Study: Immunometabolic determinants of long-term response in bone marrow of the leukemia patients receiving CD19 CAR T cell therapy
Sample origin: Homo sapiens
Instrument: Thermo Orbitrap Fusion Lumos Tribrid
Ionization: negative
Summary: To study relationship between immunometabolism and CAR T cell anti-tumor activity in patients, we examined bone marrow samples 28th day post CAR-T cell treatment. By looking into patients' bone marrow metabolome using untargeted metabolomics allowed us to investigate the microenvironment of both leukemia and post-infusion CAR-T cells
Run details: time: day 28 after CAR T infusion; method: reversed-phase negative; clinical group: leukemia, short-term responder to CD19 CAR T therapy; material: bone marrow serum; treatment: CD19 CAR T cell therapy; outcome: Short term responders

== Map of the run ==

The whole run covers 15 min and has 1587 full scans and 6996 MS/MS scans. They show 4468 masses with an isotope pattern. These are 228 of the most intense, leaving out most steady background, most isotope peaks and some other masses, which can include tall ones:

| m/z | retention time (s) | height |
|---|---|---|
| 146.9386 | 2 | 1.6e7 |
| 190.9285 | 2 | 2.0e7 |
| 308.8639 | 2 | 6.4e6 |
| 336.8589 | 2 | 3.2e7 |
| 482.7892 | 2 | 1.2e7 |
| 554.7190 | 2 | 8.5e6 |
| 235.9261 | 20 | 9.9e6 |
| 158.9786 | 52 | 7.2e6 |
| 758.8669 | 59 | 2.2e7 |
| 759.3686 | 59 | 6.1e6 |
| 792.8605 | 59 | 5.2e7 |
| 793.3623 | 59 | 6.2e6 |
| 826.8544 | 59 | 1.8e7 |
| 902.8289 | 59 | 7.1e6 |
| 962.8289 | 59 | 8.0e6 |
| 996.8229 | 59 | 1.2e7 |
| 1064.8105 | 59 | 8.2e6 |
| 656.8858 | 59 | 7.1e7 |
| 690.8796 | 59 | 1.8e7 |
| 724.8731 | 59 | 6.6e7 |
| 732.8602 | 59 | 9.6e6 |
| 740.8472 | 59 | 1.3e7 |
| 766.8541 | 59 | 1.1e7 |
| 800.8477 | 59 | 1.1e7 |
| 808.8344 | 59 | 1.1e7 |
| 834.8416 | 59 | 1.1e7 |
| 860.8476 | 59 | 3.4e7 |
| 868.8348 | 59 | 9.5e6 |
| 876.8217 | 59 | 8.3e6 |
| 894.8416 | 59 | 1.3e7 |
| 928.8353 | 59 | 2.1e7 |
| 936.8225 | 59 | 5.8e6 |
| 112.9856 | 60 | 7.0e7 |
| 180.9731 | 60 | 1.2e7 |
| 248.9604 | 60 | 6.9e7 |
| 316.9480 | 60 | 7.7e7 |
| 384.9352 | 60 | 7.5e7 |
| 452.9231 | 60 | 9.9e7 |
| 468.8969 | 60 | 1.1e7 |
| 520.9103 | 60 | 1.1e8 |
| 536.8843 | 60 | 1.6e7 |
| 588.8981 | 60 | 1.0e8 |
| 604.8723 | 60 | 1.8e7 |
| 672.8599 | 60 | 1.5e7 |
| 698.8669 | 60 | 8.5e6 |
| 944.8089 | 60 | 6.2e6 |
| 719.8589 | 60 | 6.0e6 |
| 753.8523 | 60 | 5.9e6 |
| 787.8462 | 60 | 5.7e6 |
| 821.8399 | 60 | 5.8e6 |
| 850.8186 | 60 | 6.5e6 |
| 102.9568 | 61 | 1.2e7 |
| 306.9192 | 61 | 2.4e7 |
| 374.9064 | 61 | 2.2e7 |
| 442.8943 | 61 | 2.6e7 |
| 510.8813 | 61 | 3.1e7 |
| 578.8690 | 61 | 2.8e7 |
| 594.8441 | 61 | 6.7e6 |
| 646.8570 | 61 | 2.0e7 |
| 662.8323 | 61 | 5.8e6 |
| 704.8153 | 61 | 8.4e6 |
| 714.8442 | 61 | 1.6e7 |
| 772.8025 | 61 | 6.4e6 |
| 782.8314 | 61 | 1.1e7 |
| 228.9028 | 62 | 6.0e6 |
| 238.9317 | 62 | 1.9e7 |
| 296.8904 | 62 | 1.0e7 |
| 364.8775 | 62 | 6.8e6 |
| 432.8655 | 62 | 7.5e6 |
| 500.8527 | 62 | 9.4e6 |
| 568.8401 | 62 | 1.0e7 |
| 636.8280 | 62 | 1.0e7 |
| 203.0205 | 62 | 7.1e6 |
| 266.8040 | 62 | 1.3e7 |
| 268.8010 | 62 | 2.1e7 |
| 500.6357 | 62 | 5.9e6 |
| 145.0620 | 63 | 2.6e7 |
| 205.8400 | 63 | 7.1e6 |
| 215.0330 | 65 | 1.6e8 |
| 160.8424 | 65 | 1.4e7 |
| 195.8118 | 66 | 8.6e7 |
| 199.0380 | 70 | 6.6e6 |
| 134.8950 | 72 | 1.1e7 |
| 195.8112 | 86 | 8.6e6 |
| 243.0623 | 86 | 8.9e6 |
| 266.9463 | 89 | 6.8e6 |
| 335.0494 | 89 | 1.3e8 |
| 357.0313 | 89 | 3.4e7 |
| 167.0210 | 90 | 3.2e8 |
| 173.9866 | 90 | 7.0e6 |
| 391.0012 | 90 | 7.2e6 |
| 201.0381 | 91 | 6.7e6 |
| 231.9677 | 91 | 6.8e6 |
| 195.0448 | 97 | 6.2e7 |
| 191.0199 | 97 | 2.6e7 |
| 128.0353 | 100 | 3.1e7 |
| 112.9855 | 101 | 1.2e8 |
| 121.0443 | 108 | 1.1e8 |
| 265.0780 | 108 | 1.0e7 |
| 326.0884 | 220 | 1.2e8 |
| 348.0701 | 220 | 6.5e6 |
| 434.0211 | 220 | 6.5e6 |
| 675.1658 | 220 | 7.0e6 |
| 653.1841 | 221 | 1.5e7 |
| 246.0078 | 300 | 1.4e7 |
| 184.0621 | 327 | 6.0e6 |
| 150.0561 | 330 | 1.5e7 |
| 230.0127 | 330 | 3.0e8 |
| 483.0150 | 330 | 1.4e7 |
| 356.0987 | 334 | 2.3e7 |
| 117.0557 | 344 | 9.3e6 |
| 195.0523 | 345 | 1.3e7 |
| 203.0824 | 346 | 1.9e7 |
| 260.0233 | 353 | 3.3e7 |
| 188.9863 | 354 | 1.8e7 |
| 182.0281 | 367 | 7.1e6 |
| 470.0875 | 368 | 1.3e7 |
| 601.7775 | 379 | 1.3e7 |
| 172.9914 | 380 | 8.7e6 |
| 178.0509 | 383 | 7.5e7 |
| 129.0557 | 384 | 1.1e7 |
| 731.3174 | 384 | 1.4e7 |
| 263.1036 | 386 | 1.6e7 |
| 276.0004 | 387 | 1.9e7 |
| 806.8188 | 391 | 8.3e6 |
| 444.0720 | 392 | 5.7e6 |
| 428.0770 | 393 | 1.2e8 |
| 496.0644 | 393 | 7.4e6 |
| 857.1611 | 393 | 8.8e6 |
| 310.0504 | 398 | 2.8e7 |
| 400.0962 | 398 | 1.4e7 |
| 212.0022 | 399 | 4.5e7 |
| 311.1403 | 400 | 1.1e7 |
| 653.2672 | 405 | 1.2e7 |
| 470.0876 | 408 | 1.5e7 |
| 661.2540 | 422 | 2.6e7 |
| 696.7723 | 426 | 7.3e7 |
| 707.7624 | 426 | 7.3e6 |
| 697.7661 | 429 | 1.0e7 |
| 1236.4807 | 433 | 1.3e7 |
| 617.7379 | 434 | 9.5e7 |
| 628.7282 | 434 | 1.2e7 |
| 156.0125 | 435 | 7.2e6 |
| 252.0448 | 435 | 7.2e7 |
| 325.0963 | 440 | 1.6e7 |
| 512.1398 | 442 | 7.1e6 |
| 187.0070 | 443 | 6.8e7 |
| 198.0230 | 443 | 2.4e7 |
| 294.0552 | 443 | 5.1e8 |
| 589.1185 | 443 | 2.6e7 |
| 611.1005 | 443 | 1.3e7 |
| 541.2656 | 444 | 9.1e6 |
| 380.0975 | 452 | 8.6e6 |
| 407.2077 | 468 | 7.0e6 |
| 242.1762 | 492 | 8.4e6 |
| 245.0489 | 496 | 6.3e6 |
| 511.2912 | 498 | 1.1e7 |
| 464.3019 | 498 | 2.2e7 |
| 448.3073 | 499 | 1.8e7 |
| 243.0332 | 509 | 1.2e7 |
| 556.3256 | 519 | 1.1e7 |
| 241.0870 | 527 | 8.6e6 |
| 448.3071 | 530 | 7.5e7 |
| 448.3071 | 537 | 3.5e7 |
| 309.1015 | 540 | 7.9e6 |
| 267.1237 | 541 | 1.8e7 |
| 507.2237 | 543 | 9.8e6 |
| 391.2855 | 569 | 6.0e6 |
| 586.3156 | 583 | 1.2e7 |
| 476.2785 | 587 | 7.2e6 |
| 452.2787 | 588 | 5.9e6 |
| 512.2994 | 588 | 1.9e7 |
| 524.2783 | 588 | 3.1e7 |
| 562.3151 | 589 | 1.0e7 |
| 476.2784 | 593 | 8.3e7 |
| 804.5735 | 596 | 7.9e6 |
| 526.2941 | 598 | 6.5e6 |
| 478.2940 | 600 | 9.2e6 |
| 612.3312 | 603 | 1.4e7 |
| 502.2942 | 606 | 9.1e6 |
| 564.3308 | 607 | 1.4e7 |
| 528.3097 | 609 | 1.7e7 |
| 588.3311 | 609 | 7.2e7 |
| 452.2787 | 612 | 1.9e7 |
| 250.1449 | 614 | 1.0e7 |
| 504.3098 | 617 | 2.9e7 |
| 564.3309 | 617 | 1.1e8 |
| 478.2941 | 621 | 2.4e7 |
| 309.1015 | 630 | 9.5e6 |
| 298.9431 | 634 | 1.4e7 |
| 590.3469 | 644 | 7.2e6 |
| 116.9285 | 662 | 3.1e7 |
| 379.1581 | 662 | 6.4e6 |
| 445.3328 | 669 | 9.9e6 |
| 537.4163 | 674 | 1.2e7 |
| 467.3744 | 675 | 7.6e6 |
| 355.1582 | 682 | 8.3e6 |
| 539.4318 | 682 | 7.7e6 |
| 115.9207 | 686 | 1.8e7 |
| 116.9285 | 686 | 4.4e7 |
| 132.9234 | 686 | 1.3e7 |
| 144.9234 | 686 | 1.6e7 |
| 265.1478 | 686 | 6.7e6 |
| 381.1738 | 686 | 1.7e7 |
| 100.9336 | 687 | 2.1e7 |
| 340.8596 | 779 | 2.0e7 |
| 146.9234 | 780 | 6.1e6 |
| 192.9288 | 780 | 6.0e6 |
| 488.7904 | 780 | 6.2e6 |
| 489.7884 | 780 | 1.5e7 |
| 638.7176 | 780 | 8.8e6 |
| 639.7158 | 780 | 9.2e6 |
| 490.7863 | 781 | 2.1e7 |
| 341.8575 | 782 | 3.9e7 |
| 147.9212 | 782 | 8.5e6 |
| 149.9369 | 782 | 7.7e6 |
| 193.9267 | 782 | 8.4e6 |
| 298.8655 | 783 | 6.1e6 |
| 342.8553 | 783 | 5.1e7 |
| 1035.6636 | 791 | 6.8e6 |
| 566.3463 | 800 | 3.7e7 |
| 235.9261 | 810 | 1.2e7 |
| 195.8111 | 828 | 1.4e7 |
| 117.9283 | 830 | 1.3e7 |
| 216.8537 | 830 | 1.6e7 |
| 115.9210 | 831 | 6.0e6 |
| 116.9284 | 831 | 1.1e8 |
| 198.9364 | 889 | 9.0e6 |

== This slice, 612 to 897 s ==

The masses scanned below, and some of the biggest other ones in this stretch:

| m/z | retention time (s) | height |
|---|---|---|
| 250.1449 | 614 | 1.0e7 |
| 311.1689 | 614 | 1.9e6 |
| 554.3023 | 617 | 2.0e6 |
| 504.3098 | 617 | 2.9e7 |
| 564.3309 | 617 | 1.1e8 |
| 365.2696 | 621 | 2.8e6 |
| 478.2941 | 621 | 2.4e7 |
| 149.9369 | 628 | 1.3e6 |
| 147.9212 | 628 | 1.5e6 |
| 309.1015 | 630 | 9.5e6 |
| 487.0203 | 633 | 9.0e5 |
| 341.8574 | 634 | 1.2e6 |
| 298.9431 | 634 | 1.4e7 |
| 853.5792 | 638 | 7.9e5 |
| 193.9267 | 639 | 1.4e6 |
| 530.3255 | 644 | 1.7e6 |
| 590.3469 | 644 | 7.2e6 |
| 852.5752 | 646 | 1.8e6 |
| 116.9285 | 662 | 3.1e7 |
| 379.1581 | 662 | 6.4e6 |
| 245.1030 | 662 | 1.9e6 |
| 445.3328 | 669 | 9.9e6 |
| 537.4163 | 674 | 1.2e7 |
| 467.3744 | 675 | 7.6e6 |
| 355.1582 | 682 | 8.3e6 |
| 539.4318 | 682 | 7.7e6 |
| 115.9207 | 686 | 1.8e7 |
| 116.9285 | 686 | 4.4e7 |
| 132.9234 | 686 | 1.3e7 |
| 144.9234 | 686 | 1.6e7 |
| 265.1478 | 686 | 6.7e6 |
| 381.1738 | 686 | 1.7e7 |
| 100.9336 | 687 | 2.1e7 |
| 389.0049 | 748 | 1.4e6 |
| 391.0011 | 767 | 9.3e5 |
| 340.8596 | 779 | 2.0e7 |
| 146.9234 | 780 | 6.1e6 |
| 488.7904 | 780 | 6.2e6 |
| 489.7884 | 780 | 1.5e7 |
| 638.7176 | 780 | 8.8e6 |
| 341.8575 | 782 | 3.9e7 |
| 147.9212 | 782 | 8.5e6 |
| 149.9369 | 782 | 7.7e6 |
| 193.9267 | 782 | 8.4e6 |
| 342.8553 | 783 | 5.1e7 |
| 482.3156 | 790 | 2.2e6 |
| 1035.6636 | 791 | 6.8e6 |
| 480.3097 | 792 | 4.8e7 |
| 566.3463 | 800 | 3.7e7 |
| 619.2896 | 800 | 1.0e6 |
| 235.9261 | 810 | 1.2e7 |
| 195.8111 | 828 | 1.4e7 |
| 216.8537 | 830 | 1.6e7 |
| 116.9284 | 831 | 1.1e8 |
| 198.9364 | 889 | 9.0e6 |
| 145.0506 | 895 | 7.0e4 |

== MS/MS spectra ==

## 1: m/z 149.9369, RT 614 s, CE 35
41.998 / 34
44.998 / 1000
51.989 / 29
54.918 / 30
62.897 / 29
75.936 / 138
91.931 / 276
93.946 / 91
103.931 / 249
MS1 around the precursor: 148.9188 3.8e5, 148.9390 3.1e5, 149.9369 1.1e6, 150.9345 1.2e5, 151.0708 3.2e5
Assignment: Likely inorganic or metal-containing ion.

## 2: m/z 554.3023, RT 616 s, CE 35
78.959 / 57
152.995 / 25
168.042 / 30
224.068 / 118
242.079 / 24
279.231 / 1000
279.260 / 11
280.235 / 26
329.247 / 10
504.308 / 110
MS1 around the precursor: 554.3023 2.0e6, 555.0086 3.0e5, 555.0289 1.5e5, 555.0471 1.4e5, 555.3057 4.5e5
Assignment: Likely the lipid LPC 18:2 (C26H50NO7P, [M+Cl]-).
Peaks: 279.231 C18H31O2-

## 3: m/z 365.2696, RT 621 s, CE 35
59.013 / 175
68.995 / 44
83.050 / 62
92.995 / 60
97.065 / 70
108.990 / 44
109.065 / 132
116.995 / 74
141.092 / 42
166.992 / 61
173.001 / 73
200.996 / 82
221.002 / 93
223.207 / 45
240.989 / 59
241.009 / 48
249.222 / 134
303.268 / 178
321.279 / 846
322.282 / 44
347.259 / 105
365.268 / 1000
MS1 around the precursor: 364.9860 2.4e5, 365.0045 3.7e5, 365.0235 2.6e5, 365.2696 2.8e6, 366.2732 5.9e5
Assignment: Ion C22H37O4-, likely [M-H]- of C22H38O4; structure open.

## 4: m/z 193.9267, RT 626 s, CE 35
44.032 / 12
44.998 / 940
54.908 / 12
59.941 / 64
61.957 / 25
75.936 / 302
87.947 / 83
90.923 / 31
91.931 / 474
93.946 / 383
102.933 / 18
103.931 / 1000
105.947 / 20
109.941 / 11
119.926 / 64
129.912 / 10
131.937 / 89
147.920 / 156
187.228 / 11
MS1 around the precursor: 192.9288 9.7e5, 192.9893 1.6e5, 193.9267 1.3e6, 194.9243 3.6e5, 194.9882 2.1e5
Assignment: Likely inorganic or metal-containing ion.

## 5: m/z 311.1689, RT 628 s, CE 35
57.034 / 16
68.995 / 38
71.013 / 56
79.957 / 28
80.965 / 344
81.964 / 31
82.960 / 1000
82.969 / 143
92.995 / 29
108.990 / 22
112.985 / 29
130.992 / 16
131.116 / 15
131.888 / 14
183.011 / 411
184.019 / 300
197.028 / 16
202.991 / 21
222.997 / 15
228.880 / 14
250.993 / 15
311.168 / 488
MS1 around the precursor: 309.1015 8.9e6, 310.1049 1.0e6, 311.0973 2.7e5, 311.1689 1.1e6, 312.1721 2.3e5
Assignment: Ion C17H27O3S-, likely [M-H]- of C17H28O3S; structure open.

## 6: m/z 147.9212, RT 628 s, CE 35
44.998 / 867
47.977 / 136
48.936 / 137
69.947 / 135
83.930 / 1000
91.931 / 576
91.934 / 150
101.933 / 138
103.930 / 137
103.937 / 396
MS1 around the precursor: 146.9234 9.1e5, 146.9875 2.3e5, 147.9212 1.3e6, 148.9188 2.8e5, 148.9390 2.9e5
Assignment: Likely inorganic or metal-containing ion.

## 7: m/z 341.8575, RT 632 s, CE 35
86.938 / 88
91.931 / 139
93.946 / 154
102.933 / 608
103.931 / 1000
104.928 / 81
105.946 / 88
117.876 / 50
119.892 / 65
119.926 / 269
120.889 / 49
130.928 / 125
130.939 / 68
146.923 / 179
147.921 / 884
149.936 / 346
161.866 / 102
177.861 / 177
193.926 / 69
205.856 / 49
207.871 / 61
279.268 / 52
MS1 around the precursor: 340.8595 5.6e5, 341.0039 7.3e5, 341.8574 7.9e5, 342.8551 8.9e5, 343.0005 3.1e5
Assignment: Likely inorganic or metal-containing ion.

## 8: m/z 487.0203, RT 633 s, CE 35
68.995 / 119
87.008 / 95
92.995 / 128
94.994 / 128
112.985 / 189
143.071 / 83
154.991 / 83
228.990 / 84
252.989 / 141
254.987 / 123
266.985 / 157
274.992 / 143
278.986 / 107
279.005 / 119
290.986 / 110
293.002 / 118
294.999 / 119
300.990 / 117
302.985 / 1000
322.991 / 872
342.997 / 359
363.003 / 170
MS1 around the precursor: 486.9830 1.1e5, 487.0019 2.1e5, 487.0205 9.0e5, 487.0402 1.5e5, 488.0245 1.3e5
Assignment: Formula: undetermined. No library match.

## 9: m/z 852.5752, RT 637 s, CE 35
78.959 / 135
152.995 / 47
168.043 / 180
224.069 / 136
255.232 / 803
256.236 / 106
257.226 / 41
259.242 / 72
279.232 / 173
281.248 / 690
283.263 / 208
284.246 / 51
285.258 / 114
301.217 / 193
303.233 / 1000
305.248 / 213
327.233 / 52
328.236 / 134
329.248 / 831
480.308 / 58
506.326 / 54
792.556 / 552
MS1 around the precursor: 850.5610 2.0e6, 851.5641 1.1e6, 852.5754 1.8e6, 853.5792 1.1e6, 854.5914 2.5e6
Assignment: Composition C47H83NO10P-; not identified further.

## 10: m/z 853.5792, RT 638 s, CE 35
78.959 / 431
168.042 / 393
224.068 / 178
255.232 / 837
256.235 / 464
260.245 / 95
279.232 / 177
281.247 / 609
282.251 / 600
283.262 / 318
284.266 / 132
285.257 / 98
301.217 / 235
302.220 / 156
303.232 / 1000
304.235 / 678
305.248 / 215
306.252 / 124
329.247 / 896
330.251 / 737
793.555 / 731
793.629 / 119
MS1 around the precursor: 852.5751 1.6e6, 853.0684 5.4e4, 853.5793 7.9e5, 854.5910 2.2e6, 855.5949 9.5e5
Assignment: Lipid PC 38:5 (C46H82NO8P, [M+HCOO]-); chains and positions are not fixed. What was isolated is the M+1 isotope of that ion.

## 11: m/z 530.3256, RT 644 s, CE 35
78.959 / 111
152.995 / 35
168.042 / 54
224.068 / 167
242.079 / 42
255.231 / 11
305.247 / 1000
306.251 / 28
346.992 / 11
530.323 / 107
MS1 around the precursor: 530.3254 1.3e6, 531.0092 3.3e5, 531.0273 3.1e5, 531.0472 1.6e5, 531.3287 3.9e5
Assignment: Composition C27H49NO7P-; not identified further. Likely class: Glycerophospholipids.
Peaks: 78.959 O3P-; 168.042 C4H11NO4P-; 224.068 C7H15NO5P-; 242.079 C7H17NO6P-; 305.247 C20H33O2-; 530.323 C27H49NO7P- (precursor)

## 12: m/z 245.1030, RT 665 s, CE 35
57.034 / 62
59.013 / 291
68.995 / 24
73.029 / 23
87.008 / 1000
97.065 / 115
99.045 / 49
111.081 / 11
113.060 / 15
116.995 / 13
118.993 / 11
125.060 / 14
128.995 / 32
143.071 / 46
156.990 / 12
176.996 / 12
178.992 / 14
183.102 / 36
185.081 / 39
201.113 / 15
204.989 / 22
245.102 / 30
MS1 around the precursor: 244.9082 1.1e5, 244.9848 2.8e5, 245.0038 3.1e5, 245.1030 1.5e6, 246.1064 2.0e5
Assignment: Ion C11H17O6-, likely [M-H]- of C11H18O6; structure open.
Peaks: 57.034 C3H5O- loss of C8H12O5; 59.013 C2H3O2- loss of C9H14O4; 87.008 C3H3O3- loss of C8H14O3; 97.065 C6H9O- loss of C5H8O5; 99.045 C5H7O2- loss of C6H10O4; 143.071 C7H11O3- loss of C4H6O3; 245.102 C11H17O6- (precursor)

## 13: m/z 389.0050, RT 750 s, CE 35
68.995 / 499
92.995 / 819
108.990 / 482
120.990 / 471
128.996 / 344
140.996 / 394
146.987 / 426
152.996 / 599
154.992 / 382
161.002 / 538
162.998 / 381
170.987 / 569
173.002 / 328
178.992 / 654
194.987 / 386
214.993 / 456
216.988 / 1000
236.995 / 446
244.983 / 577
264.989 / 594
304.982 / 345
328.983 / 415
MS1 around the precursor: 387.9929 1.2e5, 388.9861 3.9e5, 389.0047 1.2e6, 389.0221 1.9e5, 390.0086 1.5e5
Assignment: Precursor loses C2H4O2 to 328.983. Formula: undetermined. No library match.

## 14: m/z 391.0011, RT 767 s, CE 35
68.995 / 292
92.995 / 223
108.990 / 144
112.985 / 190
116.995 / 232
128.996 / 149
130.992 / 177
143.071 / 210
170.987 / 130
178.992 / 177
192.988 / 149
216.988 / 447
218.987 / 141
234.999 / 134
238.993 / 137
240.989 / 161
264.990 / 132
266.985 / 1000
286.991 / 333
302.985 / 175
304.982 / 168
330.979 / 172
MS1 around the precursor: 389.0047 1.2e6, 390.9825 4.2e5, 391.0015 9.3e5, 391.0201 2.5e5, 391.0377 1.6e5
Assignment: Formula: undetermined. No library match.

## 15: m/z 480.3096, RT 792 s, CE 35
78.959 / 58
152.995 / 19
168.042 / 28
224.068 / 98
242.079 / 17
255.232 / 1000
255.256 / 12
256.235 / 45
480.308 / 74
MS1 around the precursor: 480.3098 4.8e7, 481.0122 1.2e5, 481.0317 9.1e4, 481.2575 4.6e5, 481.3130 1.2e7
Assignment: Composition C23H47NO7P-; not identified further. Likely class: Glycerophospholipids.
Peaks: 78.959 O3P-; 224.068 C7H15NO5P-; 255.232 C16H31O2-; 480.308 C23H47NO7P- (precursor)

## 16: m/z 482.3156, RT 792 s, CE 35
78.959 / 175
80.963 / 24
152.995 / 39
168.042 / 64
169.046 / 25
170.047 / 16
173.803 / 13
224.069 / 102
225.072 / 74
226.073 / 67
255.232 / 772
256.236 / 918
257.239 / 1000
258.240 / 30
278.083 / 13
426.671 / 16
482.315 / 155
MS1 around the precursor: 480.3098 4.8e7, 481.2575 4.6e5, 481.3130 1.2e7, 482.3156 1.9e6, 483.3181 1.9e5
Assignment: Ion C23H47NO7P-, likely [M-H]- of C23H48NO7P; structure open. Likely class: Glycerophospholipids. What was isolated is the M+2 isotope of that ion.

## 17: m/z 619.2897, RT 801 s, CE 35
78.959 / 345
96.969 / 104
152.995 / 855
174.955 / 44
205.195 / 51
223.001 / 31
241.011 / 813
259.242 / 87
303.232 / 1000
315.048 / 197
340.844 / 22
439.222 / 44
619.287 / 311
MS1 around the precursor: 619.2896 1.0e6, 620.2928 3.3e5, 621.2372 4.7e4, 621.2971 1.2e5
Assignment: Level 3: LPI 20:4 | C29H49O12P | [M-H]-.
Peaks: 78.959 O3P-; 96.969 H2O4P-; 152.995 C3H6O5P-; 205.195 C15H25-; 241.011 C6H10O8P-; 259.242 C19H31-; 303.232 C20H31O2-; 315.048 C9H16O10P-; 439.222 C23H36O6P- loss of C6H12O6; 619.287 C29H48O12P- (precursor)

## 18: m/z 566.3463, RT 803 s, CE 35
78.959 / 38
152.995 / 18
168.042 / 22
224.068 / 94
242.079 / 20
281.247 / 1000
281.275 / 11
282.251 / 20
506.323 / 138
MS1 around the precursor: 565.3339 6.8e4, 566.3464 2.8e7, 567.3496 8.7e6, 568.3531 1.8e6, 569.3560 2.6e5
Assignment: Fragments are those of a lysophosphatidylcholine. Mass fits LPC 18:1, C26H52NO7P, as [M+HCOO]-. Double-bond position and branching are not determined.
Peaks: 224.068 C7H15NO5P-; 281.247 C18H33O2-; 506.323 C25H49NO7P- loss of C2H4O2

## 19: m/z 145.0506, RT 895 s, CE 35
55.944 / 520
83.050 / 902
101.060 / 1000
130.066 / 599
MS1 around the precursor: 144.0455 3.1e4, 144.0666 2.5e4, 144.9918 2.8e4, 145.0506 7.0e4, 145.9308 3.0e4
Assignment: Composition C6H9O4-; not identified further.
Peaks: 83.050 C5H7O- loss of CH2O3; 101.060 C5H9O2- loss of CO2

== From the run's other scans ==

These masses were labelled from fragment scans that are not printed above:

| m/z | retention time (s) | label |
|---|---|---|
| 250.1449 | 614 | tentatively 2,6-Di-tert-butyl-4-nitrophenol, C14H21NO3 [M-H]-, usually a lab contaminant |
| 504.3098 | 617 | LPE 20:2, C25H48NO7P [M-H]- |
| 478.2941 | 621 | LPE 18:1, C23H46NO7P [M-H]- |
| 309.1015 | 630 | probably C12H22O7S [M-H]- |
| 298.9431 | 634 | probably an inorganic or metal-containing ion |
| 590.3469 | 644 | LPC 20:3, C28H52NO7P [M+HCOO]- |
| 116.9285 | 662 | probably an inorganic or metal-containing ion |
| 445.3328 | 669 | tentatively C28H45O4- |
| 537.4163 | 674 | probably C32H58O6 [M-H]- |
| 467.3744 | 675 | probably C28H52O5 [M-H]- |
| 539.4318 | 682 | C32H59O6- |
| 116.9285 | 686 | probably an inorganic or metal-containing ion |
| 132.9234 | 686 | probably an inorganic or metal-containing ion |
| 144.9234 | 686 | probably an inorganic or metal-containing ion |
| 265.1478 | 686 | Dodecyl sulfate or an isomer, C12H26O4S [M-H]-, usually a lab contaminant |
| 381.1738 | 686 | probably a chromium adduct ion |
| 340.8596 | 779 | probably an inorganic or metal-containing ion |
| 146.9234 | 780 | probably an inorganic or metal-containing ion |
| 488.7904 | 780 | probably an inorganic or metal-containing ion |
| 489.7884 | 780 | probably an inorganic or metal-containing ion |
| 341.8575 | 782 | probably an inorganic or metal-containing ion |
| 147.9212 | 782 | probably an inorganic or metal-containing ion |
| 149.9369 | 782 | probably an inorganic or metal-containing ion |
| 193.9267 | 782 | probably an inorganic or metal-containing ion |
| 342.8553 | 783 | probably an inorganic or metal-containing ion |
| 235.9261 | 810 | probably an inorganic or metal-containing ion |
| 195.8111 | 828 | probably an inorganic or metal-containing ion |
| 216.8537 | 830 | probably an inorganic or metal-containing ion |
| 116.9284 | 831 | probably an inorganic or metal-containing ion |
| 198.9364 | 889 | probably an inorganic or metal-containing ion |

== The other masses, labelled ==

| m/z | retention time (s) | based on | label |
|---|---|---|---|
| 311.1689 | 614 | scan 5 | probably C17H28O3S [M-H]- |
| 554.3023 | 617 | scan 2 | likely LPC 18:2, C26H50NO7P [M+Cl]- |
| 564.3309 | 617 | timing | probably [M+HCOO]- of the molecule that gives 554.3023 (likely LPC 18:2) |
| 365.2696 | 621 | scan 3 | probably C22H38O4 [M-H]- |
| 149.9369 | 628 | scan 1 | probably an inorganic or metal-containing ion |
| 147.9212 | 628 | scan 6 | probably an inorganic or metal-containing ion |
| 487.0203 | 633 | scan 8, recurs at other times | no label (perhaps background, or a peak's tail) |
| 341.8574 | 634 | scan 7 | probably an inorganic or metal-containing ion |
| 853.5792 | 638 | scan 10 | perhaps an isotope peak of C47H83NO10P- |
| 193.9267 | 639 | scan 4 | probably an inorganic or metal-containing ion |
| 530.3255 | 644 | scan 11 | C27H49NO7P- |
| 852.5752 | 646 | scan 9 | probably C47H83NO10P- |
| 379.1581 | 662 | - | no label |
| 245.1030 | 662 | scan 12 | probably C11H18O6 [M-H]- |
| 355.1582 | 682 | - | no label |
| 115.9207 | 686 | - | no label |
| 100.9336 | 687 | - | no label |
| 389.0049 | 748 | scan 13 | no label |
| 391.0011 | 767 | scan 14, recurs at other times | no label (perhaps background, or a peak's tail) |
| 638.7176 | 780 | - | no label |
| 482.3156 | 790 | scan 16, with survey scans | probably an isotope peak of 480.3097 |
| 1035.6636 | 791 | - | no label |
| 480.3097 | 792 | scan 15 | C23H47NO7P- |
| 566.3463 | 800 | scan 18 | LPC 18:1, C26H52NO7P [M+HCOO]- |
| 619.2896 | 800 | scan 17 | LPI 20:4, C29H49O12P [M-H]- |
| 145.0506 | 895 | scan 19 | C6H9O4- |

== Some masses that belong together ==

- At 617 s, 2 masses probably come from one molecule, likely LPC 18:2 (C26H50NO7P): 554.3023 [M+Cl]- and 564.3309 [M+HCOO]-.